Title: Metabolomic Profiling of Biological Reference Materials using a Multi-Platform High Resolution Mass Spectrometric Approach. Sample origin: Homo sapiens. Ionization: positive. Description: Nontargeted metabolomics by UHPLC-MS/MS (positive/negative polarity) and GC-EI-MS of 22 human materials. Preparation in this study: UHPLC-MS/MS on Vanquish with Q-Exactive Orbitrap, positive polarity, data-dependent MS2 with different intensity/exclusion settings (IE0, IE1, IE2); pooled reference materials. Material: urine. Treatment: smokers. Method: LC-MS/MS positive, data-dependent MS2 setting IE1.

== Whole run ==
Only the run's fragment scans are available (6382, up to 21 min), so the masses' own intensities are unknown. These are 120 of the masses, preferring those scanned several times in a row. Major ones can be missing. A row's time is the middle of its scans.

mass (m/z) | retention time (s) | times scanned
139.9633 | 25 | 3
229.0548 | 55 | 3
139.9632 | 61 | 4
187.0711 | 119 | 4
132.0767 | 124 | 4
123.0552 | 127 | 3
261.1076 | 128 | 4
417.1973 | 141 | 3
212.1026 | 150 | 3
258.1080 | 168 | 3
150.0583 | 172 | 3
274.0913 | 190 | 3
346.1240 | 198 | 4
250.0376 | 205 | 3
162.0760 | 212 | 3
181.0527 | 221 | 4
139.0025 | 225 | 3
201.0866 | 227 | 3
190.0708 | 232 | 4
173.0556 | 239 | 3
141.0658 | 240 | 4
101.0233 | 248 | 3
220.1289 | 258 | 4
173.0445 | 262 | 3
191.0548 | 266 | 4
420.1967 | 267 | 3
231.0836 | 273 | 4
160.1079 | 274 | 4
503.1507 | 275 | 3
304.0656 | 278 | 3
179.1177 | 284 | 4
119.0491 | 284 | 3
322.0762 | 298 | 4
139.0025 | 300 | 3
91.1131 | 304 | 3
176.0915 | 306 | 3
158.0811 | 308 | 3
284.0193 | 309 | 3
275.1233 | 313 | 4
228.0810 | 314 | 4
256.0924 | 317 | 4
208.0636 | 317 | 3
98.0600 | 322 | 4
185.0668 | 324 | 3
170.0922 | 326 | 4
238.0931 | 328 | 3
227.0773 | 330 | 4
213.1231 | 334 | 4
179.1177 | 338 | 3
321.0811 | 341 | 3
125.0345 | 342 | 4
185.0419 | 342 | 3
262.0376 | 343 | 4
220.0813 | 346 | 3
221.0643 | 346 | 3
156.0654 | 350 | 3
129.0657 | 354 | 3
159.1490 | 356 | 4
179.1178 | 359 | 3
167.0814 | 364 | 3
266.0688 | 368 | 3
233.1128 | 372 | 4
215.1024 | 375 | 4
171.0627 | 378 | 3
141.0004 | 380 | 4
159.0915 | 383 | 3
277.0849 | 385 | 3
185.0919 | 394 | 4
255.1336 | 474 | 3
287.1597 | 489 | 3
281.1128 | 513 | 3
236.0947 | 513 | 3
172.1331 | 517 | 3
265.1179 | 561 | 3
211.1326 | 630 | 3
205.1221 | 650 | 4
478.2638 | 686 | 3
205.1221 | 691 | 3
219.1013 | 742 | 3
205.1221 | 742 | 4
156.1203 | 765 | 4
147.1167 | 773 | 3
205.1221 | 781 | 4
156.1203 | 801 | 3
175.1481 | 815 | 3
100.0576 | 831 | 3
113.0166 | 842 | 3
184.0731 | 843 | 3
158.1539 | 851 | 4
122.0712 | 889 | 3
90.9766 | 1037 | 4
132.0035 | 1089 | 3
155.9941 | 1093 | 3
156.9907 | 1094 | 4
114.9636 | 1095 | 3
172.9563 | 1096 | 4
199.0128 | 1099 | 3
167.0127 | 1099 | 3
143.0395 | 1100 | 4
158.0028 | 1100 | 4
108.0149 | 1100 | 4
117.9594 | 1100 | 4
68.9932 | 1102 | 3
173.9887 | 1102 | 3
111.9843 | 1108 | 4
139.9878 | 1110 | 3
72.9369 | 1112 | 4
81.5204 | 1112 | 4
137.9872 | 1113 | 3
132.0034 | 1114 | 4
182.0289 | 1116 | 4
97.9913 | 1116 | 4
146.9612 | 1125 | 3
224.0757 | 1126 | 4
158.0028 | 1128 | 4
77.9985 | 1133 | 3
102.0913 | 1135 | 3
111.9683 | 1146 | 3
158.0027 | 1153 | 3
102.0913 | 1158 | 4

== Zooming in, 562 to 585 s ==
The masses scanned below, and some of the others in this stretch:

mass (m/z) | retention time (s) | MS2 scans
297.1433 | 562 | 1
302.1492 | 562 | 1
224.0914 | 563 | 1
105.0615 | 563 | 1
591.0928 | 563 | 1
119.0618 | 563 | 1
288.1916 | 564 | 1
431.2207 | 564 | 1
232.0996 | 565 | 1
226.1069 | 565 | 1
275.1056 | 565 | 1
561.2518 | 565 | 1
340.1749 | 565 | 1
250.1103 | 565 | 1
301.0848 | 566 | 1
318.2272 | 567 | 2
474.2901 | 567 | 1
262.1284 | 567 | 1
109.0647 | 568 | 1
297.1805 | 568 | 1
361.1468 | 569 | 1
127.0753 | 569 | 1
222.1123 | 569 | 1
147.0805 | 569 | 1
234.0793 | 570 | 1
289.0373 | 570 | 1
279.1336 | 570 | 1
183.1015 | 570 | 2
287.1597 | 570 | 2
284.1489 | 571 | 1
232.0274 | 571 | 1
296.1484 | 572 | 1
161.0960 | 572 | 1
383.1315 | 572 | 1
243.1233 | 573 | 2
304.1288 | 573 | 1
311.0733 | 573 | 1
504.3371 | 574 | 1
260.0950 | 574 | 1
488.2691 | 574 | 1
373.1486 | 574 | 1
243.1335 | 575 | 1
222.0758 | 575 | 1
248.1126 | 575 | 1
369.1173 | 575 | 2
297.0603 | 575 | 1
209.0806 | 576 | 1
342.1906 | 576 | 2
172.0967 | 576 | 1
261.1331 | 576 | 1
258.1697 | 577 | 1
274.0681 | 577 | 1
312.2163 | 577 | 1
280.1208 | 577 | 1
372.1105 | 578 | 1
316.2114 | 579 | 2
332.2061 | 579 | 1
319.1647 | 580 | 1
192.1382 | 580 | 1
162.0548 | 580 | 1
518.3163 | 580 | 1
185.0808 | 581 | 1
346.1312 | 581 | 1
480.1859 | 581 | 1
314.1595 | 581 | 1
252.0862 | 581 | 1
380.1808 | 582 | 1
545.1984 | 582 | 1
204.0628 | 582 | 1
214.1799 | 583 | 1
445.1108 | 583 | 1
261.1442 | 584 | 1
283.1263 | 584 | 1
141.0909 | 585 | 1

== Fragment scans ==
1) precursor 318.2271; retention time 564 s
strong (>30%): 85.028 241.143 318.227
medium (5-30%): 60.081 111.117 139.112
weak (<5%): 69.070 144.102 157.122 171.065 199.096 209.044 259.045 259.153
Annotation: CAR 9:0;O, C16H31NO5, [M+H]+; acylcarnitine by its class-specific fragments. Only the carbons, unsaturation and extra oxygens of the chain are known.
Fragment ions: 318.227 C16H32NO5+ (precursor); 241.143 C13H21O4+; 171.065 C8H11O4+; 157.122 C9H17O2+; 144.102 C7H14NO2+; 139.112 C9H15O+; 111.117 C8H15+; 85.028 C4H5O2+; 69.070 C5H9+; 60.081 C3H10N+

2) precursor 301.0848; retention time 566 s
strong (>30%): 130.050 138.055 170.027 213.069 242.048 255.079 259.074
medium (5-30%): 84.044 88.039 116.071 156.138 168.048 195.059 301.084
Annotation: Ion C12H17N2O5S+, likely [M+H]+ of C12H16N2O5S; structure open. (p = 0.99). Class: Carboxylic acids and derivatives.
Fragment ions: 301.084 C12H17N2O5S+ (precursor); 259.074 C10H15N2O4S+ (C2H2O lost); 255.079 C11H15N2O3S+ (CH2O2 lost); 242.048 C10H12NO4S+ (C2H5NO lost); 213.069 C9H13N2O2S+ (C3H4O3 lost); 195.059 C9H11N2OS+; 170.027 C7H8NO2S+; 168.048 C8H10NOS+; 138.055 C7H8NO2+; 130.050 C5H8NO3+; 116.071 C5H10NO2+; 88.039 C3H6NO2+; 84.044 C4H6NO+

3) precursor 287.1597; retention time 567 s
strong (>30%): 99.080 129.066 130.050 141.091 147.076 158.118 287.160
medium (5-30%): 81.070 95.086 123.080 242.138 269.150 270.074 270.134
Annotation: Ion C13H23N2O5+, likely [M+H]+ of C13H22N2O5; structure open. (p = 0.92). Class: Carboxylic acids and derivatives.
Fragment ions: 287.160 C13H23N2O5+ (precursor); 270.134 C13H20NO5+ (NH3 lost); 269.150 C13H21N2O4+ (H2O lost); 242.138 C12H20NO4+ (CH3NO lost); 158.118 C8H16NO2+; 147.076 C5H11N2O3+; 141.091 C8H13O2+; 130.050 C5H8NO3+; 129.066 C5H9N2O2+; 123.080 C8H11O+; 99.080 C6H11O+; 95.086 C7H11+; 81.070 C6H9+

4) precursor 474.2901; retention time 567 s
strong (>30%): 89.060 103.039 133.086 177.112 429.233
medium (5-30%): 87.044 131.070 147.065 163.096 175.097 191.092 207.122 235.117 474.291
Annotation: Ion C20H44NO11+, likely [M+NH4]+ of C20H40O11; structure open. (p = 0.97).
Ranked candidates for C20H40O11 [M+NH4]+: 19% CCOC(=O)COCCOCCOCCOCCOCCOCCOCCOCCO (in silico); 81% something else
Fragment ions: 474.291 C20H44NO11+ (precursor); 429.233 C18H37O11+ (C2H7N lost); 235.117 C10H19O6+; 207.122 C9H19O5+; 191.092 C8H15O5+; 177.112 C8H17O4+; 175.097 C8H15O4+; 163.096 C7H15O4+; 147.065 C6H11O4+; 133.086 C6H13O3+; 131.070 C6H11O3+; 103.039 C4H7O3+; 89.060 C4H9O2+; 87.044 C4H7O2+

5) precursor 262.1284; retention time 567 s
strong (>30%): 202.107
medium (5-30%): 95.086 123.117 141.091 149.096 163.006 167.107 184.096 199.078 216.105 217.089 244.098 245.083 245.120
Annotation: Ion formula probably C11H20NO6+. (p = 0.58).
Fragment ions: 202.107 C9H16NO4+ (C2H4O2 lost); 184.096 C9H14NO3+ (C2H6O3 lost); 167.107 C10H15O2+ (CH5NO4 lost); 149.096 C10H13O+; 141.091 C8H13O2+; 123.117 C9H15+; 95.086 C7H11+

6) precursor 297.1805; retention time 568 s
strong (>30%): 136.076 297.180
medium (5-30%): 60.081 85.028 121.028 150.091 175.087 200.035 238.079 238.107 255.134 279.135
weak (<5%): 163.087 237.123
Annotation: Neutral losses: C3H6 to 255.134, C3H9N to 238.107. Fragments with one fitting formula: 150.091 C9H12NO+, 136.076 C8H10NO+, 85.028 C4H5O2+, 60.081 C3H10N+. Possible markers: 136.076 (tyrosine immonium), 85.028 (the acylcarnitine marker). Ranked ion formulas (unconfirmed): C15H25N2O4+ 0.32.

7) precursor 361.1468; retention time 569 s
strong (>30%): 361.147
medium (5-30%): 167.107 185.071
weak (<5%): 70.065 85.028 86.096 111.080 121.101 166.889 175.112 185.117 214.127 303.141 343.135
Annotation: Fragments with one fitting formula: 121.101 C9H13+, 111.080 C7H11O+, 86.096 C5H12N+, 70.065 C4H8N+.

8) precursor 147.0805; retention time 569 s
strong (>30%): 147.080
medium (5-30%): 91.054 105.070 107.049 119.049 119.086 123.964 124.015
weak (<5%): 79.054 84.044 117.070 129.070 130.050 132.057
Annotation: Ion formula C10H11O+; adduct and structure open. (p = 1.00).
Fragment ions: 147.080 C10H11O+ (precursor); 129.070 C10H9+ (H2O lost); 119.086 C9H11+ (CO lost); 119.049 C8H7O+ (C2H4 lost); 117.070 C9H9+ (CH2O lost); 107.049 C7H7O+ (C3H4 lost); 105.070 C8H9+ (C2H2O lost); 91.054 C7H7+ (C3H4O lost); 79.054 C6H7+ (C4H4O lost)

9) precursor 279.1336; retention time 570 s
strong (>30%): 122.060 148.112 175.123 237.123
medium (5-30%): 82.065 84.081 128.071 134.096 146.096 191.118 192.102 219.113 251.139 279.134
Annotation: Ion formula probably C14H19N2O4+. (p = 0.52).
Fragment ions: 279.134 C14H19N2O4+ (precursor); 251.139 C13H19N2O3+ (CO lost); 237.123 C12H17N2O3+ (C2H2O lost); 219.113 C12H15N2O2+ (C2H4O2 lost); 192.102 C11H14NO2+ (C3H5NO2 lost); 191.118 C11H15N2O+ (C3H4O3 lost); 175.123 C11H15N2+; 148.112 C10H14N+; 146.096 C10H12N+; 134.096 C9H12N+; 128.071 C6H10NO2+; 122.060 C7H8NO+; 84.081 C5H10N+; 82.065 C5H8N+

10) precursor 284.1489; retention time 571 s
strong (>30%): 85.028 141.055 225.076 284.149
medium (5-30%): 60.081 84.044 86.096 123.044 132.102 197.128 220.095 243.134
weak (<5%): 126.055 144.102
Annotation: Neutral losses: C3H9N to 225.076. Ranked ion formulas (unconfirmed): C14H22NO5+ 0.71. If C14H22NO5+: assigned ions: 225.076 C11H13O5+, 141.055 C7H9O3+, 132.102 C6H14NO2+, 126.055 C6H8NO2+, 123.044 C7H7O2+, 86.096 C5H12N+, 85.028 C4H5O2+, 84.044 C4H6NO+, 60.081 C3H10N+. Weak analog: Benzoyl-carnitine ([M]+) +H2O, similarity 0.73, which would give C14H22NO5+.

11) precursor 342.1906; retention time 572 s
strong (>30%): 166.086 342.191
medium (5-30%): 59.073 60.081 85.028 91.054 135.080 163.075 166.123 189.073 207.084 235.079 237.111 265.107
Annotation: Ranked ion formulas (unconfirmed): C17H28NO6+ 0.50. If C17H28NO6+: peaks explained: 265.107 C14H17O5+, 166.123 C10H16NO+, 166.086 C9H12NO2+, 163.075 C10H11O2+, 135.080 C9H11O+, 91.054 C7H7+, 85.028 C4H5O2+.

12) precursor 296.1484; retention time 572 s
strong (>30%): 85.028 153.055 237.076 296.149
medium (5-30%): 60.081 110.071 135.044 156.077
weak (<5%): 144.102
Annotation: Ion formula C15H22NO5+; adduct and structure open. (p = 0.98).
Fragment ions: 296.149 C15H22NO5+ (precursor); 237.076 C12H13O5+ (C3H9N lost); 153.055 C8H9O3+; 135.044 C8H7O2+; 85.028 C4H5O2+; 60.081 C3H10N+

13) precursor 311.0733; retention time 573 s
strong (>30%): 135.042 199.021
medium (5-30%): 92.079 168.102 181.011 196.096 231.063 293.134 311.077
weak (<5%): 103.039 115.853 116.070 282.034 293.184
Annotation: Ion C12H16NaO8+, likely [M+Na]+ of C12H16O8; structure open. (p = 0.79).
Fragment ions: 311.077 C12H16NaO8+ (precursor); 231.063 C11H12NaO4+ (CH4O4 lost); 199.021 C6H8NaO6+; 181.011 C6H6NaO5+; 135.042 C6H8NaO2+

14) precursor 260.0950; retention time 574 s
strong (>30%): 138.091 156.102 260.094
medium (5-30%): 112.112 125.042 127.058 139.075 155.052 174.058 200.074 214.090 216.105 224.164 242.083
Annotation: Ion formula C11H18NO4S+; adduct and structure open. (p = 0.99).
Fragment ions: 260.094 C11H18NO4S+ (precursor); 216.105 C10H18NO2S+ (CO2 lost); 214.090 C10H16NO2S+ (CH2O2 lost); 200.074 C9H14NO2S+ (C2H4O2 lost); 174.058 C7H12NO2S+ (C4H6O2 lost); 156.102 C8H14NO2+; 155.052 C8H11OS+; 139.075 C8H11O2+; 138.091 C8H12NO+; 127.058 C7H11S+; 125.042 C7H9S+; 112.112 C7H14N+

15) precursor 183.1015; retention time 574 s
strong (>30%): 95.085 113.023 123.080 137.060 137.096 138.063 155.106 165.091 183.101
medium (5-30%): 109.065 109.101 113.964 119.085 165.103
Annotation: Ion formula C10H15O3+; adduct and structure open. (p = 0.98).
Fragment ions: 183.101 C10H15O3+ (precursor); 165.091 C10H13O2+ (H2O lost); 155.106 C9H15O2+ (CO lost); 137.096 C9H13O+ (CH2O2 lost); 137.060 C8H9O2+ (C2H6O lost); 123.080 C8H11O+ (C2H4O2 lost); 119.085 C9H11+ (CH2O2 + H2O lost); 113.023 C5H5O3+ (C5H10 lost); 109.101 C8H13+ (C2H2O3 lost); 109.065 C7H9O+ (C3H6O2 lost); 95.085 C7H11+ (C3H4O3 lost)

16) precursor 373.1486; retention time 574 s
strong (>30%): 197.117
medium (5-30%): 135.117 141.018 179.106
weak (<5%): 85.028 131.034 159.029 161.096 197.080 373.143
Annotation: Ion C17H25O9+, likely [M+H]+ of C17H24O9; structure open. (p = 0.96).
Ranked candidates for C17H24O9 [M+H]+: 18% CC1(C)CC(OC2OC(C(=O)O)C(O)C(O)C2O)CC2(C)OC(=O)C=C12 (in silico); 82% something else
Fragment ions: 197.117 C11H17O3+; 179.106 C11H15O2+; 141.018 C6H5O4+; 135.117 C10H15+; 85.028 C4H5O2+

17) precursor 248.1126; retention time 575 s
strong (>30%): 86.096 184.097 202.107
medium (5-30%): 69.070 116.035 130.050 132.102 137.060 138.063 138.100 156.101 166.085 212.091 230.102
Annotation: Ion C10H18NO6+, likely [M+H]+ of C10H17NO6; structure open. (p = 0.95). Class: Carboxylic acids and derivatives.
Ranked candidates for C10H17NO6 [M+H]+: 16% CCC(C)C(NC(=O)C(O)CC(=O)O)C(=O)O (in silico); 5% CCC(C)C(NC(=O)CC(O)C(=O)O)C(=O)O; 79% something else
Fragment ions: 230.102 C10H16NO5+ (H2O lost); 212.091 C10H14NO4+ (2 H2O lost); 202.107 C9H16NO4+ (CH2O2 lost); 184.097 C9H14NO3+ (CH2O2 + H2O lost); 166.085 C9H12NO2+; 156.101 C8H14NO2+ (C2H4O4 lost); 137.060 C8H9O2+; 132.102 C6H14NO2+; 130.050 C5H8NO3+; 116.035 C4H6NO3+; 86.096 C5H12N+; 69.070 C5H9+

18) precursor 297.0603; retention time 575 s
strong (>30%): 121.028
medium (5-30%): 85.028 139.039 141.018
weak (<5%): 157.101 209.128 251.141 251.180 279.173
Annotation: Ion formula C13H13O8+; adduct and structure open. (p = 0.94).
Ranked candidates for C13H14O9 [M+H-H2O]+: 20% 1-Salicylate glucuronide, O=C(O)c1ccccc1OC1OC(C(=O)O)C(O)C(O)C1O; 6% Salicylacyl glucuronide, O=C(OC1OC(C(=O)O)C(O)C(O)C1O)c1ccccc1O; 74% something else
Fragment ions: 141.018 C6H5O4+; 139.039 C7H7O3+; 121.028 C7H5O2+; 85.028 C4H5O2+

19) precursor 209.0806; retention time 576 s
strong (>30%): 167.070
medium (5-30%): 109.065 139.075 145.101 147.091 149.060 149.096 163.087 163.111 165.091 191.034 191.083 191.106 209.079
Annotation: Ion formula C11H13O4+; adduct and structure open. (p = 1.00).
Fragment ions: 209.079 C11H13O4+ (precursor); 167.070 C9H11O3+ (C2H2O lost); 165.091 C10H13O2+ (CO2 lost); 149.060 C9H9O2+ (C2H4O2 lost); 139.075 C8H11O2+ (C3H2O2 lost); 109.065 C7H9O+

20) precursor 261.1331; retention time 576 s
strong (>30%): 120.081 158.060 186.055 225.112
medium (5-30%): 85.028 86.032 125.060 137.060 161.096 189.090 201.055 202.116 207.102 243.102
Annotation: Neutral losses: 2 H2O to 225.112, 3 H2O to 207.102. Fragments with one fitting formula: 125.060 C7H9O2+, 120.081 C8H10N+, 85.028 C4H5O2+. Possible markers: 120.081 (phenylalanine immonium).

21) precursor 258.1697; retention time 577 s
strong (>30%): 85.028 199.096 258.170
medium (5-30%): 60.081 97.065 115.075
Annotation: acylcarnitine; CAR 6:1; C13H23NO4; [M+H]+. The chain is known only by its carbons and double bonds.
Fragment ions: 258.170 C13H24NO4+ (precursor); 199.096 C10H15O4+ (C3H9N lost); 115.075 C6H11O2+; 97.065 C6H9O+; 85.028 C4H5O2+; 60.081 C3H10N+

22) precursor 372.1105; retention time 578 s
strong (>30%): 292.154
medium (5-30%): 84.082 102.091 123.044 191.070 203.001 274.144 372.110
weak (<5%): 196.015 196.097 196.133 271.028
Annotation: Ion C16H22NO7S+, likely [M+H]+ of C16H21NO7S; structure open. (p = 0.72).
Ranked candidates for C16H21NO7S [M+H]+: 40% O=C(CCC=Cc1ccc(O)c(OS(=O)(=O)O)c1)N1CCC(O)CC1; 60% something else
Fragment ions: 372.110 C16H22NO7S+ (precursor); 292.154 C16H22NO4+ (SO3 lost); 274.144 C16H20NO3+ (H2O4S lost); 203.001 C7H7O5S+; 196.097 C10H14NO3+; 191.070 C11H11O3+; 123.044 C7H7O2+; 102.091 C5H12NO+; 84.082 C5H10N+

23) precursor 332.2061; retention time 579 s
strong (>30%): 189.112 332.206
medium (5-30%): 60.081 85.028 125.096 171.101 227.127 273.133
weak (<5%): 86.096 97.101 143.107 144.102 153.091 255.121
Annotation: Level 3: CAR 9:1;O2 | C16H29NO6 | [M+H]+. Only the carbons, unsaturation and extra oxygens of the chain are known.
Fragment ions: 332.206 C16H30NO6+ (precursor); 273.133 C13H21O6+ (C3H9N lost); 227.127 C12H19O4+; 189.112 C9H17O4+; 171.101 C9H15O3+; 144.102 C7H14NO2+; 143.107 C8H15O2+; 125.096 C8H13O+; 97.101 C7H13+; 86.096 C5H12N+; 85.028 C4H5O2+; 60.081 C3H10N+

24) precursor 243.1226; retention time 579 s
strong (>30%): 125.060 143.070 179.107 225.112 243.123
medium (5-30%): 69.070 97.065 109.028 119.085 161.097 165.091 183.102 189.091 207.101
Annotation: Ion formula C12H19O5+; adduct and structure open. (p = 1.00).
Fragment ions: 243.123 C12H19O5+ (precursor); 225.112 C12H17O4+ (H2O lost); 207.101 C12H15O3+ (2 H2O lost); 189.091 C12H13O2+ (3 H2O lost); 183.102 C10H15O3+ (C2H4O2 lost); 179.107 C11H15O2+ (CH2O2 + H2O lost); 165.091 C10H13O2+ (C2H6O3 lost); 161.097 C11H13O+; 143.070 C7H11O3+; 125.060 C7H9O2+; 119.085 C9H11+; 109.028 C6H5O2+; 97.065 C6H9O+; 69.070 C5H9+

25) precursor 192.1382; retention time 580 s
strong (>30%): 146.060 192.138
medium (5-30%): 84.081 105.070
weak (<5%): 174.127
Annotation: Ion formula C12H18NO+; adduct and structure open.

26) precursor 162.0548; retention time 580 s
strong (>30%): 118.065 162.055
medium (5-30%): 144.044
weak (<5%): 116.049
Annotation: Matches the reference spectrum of Indole-3-carboxylic acid. Formula C9H7NO2, ion [M+H]+, structure O=C(O)c1c[nH]c2ccccc12. Class: Organoheterocyclic compounds > Indoles and derivatives.
Fragment ions: 162.055 C9H8NO2+ (precursor); 144.044 C9H6NO+ (H2O lost); 118.065 C8H8N+ (CO2 lost); 116.049 C8H6N+ (CH2O2 lost)

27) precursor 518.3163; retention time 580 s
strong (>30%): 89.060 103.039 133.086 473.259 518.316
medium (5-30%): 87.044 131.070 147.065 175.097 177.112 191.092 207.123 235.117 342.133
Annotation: Ion C22H48NO12+, likely [M+NH4]+ of C22H44O12; structure open. (p = 0.94). Class: Carboxylic acids and derivatives.
Ranked candidates for C22H44O12 [M+NH4]+: 20% CCOC(=O)COCCOCCOCCOCCOCCOCCOCCOCCOCCO (in silico); 3% COC(=O)CCOCCOCCOCCOCCOCCOCCOCCOCCOCCO; 77% something else
Fragment ions: 518.316 C22H48NO12+ (precursor); 473.259 C20H41O12+ (C2H7N lost); 235.117 C10H19O6+; 207.123 C9H19O5+; 191.092 C8H15O5+; 177.112 C8H17O4+; 175.097 C8H15O4+; 147.065 C6H11O4+; 133.086 C6H13O3+; 131.070 C6H11O3+; 103.039 C4H7O3+; 89.060 C4H9O2+; 87.044 C4H7O2+

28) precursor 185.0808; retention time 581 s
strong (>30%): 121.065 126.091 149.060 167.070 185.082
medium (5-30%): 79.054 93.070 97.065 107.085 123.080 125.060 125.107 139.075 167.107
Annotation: Ion formula C9H13O4+; adduct and structure open. (p = 1.00).
Fragment ions: 185.082 C9H13O4+ (precursor); 167.070 C9H11O3+ (H2O lost); 149.060 C9H9O2+ (2 H2O lost); 139.075 C8H11O2+ (CH2O2 lost); 125.060 C7H9O2+ (C2H4O2 lost); 123.080 C8H11O+ (CH2O3 lost); 121.065 C8H9O+ (CH2O2 + H2O lost); 107.085 C8H11+ (CH2O4 lost); 97.065 C6H9O+ (C3H4O3 lost); 93.070 C7H9+ (C2H4O4 lost); 79.054 C6H7+

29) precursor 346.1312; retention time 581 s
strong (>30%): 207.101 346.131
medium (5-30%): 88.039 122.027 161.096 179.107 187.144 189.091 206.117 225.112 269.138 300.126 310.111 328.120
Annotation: Ion C15H24NO6S+, likely [M+H]+ of C15H23NO6S; structure open. (p = 0.82).
Fragment ions: 346.131 C15H24NO6S+ (precursor); 310.111 C15H20NO4S+ (2 H2O lost); 300.126 C14H22NO4S+ (CH2O2 lost); 269.138 C14H21O5+ (CH3NOS lost); 225.112 C12H17O4+; 207.101 C12H15O3+; 206.117 C12H16NO2+; 189.091 C12H13O2+; 179.107 C11H15O2+; 161.096 C11H13O+; 122.027 C3H8NO2S+; 88.039 C3H6NO2+

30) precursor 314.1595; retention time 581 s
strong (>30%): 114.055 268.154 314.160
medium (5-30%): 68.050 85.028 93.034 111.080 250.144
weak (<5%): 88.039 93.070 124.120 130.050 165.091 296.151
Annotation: Ion C15H24NO6+, likely [M+H]+ of C15H23NO6; structure open. (p = 0.87). Class: Carboxylic acids and derivatives.
Ranked candidates for C15H23NO6 [M+H]+: 16% CC(=CCCC(C)C(=O)O)C1CNC(C(=O)O)C1CC(=O)O; 84% something else
Fragment ions: 314.160 C15H24NO6+ (precursor); 268.154 C14H22NO4+ (CH2O2 lost); 250.144 C14H20NO3+ (CH2O2 + H2O lost); 130.050 C5H8NO3+; 114.055 C5H8NO2+; 111.080 C7H11O+; 93.070 C7H9+; 93.034 C6H5O+; 88.039 C3H6NO2+; 85.028 C4H5O2+; 68.050 C4H6N+

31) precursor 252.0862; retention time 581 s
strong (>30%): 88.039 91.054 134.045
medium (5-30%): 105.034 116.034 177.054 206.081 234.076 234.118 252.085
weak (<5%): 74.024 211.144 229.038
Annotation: Putatively Phenylacetylaspartic acid (C12H13NO5, [M+H]+): O=C(O)CC(NC(=O)Cc1ccccc1)C(=O)O Regioisomers cannot be ruled out by MS2. Class: Carboxylic acids and derivatives.
Fragment ions: 252.085 C12H14NO5+ (precursor); 234.076 C12H12NO4+ (H2O lost); 206.081 C11H12NO3+ (CH2O2 lost); 134.045 C4H8NO4+ (piece *NC(CC(=O)O)C(=O)O); 116.034 C4H6NO3+; 91.054 C7H7+ benzyl/tropylium; 88.039 C3H6NO2+; 74.024 C2H4NO2+

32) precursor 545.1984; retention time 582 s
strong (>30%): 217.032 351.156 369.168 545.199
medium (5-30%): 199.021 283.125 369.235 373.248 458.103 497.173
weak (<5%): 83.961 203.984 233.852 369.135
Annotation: Ion C26H34NaO11+, likely [M+Na]+ of C26H34O11; structure open. (p = 0.96).
Fragment ions: 545.199 C26H34NaO11+ (precursor); 369.168 C20H26NaO5+; 351.156 C20H24NaO4+; 217.032 C6H10NaO7+; 199.021 C6H8NaO6+

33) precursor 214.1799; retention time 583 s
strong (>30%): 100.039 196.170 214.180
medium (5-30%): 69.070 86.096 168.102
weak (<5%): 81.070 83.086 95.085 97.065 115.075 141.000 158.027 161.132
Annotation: Ion C12H24NO2+, likely [M+H]+ of C12H23NO2; structure open. (p = 0.84).
Ranked candidates for C12H23NO2 [M+H]+: 16% 12-aminododec-4-enoic acid, NCCCCCCCC=CCCC(=O)O; 84% something else
Fragment ions: 214.180 C12H24NO2+ (precursor); 196.170 C12H22NO+ (H2O lost); 161.132 C12H17+ (2 H2O + NH3 lost); 115.075 C6H11O2+ (C6H13N lost); 100.039 C4H6NO2+; 95.085 C7H11+; 86.096 C5H12N+; 81.070 C6H9+; 69.070 C5H9+

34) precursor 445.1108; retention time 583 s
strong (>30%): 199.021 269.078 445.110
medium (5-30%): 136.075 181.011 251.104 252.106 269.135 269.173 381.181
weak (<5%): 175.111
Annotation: Fragments with one fitting formula: 136.075 C8H10NO+.

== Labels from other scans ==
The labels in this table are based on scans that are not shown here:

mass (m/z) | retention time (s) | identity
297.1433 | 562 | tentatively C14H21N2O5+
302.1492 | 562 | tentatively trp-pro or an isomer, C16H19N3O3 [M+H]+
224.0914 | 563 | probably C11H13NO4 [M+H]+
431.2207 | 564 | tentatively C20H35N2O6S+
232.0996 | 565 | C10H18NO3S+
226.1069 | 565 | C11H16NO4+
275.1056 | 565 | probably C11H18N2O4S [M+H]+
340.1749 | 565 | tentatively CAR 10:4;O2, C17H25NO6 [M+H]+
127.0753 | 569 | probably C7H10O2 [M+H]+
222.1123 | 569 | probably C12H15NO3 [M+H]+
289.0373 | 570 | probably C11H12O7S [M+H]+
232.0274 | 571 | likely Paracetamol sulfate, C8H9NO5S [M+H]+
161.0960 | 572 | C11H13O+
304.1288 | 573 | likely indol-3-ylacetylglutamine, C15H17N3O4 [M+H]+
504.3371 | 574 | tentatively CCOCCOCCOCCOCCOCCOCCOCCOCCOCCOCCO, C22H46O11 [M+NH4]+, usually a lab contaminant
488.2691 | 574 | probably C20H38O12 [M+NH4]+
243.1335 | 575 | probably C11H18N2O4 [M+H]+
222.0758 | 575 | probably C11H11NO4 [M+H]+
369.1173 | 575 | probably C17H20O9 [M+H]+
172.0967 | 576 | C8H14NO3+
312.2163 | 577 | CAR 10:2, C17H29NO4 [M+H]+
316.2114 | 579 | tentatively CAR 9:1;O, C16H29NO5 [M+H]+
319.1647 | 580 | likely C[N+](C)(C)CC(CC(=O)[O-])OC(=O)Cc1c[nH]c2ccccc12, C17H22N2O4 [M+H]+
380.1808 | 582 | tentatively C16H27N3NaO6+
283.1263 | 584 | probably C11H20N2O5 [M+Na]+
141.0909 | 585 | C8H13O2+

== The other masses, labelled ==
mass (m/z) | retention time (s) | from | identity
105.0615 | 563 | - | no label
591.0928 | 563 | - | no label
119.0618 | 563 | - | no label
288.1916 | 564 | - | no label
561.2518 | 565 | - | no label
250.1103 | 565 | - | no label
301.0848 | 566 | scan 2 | probably C12H16N2O5S [M+H]+
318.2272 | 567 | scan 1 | CAR 9:0;O, C16H31NO5 [M+H]+
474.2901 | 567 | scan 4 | probably C20H40O11 [M+NH4]+
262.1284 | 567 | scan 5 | tentatively C11H20NO6+
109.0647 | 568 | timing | probably [M+H-H2O]+ of the molecule that gives 127.0753 (C7H10O2)
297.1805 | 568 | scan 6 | no label
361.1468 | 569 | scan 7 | no label
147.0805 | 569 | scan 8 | C10H11O+
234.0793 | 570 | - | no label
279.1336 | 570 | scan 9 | tentatively C14H19N2O4+
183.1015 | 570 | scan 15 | C10H15O3+
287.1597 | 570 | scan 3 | probably C13H22N2O5 [M+H]+
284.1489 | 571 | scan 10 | no label
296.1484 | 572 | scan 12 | C15H22NO5+
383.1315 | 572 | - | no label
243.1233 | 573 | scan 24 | C12H19O5+
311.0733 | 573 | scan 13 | probably C12H16O8 [M+Na]+
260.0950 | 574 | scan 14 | C11H18NO4S+
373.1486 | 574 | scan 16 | probably C17H24O9 [M+H]+
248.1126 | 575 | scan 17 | probably C10H17NO6 [M+H]+
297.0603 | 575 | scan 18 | C13H13O8+
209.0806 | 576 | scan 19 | C11H13O4+
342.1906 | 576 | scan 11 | no label
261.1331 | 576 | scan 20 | no label
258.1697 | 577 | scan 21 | CAR 6:1, C13H23NO4 [M+H]+
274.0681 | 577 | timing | probably [M+Na]+ of the molecule that gives 252.0862 (putatively Phenylacetylaspartic acid)
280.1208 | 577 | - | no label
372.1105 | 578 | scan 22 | probably C16H21NO7S [M+H]+
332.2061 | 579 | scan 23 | CAR 9:1;O2, C16H29NO6 [M+H]+
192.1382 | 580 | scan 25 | probably C12H18NO+
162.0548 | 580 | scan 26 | putatively Indole-3-carboxylic acid, C9H7NO2 [M+H]+
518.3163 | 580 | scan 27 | probably C22H44O12 [M+NH4]+
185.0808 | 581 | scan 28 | C9H13O4+
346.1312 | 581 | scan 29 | probably C15H23NO6S [M+H]+
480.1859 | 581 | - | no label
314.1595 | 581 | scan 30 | probably C15H23NO6 [M+H]+
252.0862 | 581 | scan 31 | putatively Phenylacetylaspartic acid, C12H13NO5 [M+H]+
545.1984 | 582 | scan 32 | probably C26H34O11 [M+Na]+
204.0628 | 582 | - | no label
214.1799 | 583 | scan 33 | probably C12H23NO2 [M+H]+
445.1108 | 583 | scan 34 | no label
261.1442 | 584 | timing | probably [M+H]+ of the molecule that gives 283.1263 (C11H20N2O5)

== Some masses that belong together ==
- At 569 s, 2 masses probably come from one molecule, C7H10O2: 127.0753 [M+H]+ and 109.0647 [M+H-H2O]+.
- At 581 s, 2 masses probably come from one molecule, putatively Phenylacetylaspartic acid (C12H13NO5): 252.0862 [M+H]+ and 274.0681 [M+Na]+.
- At 584 s, 2 masses probably come from one molecule, C11H20N2O5: 283.1263 [M+Na]+ and 261.1442 [M+H]+.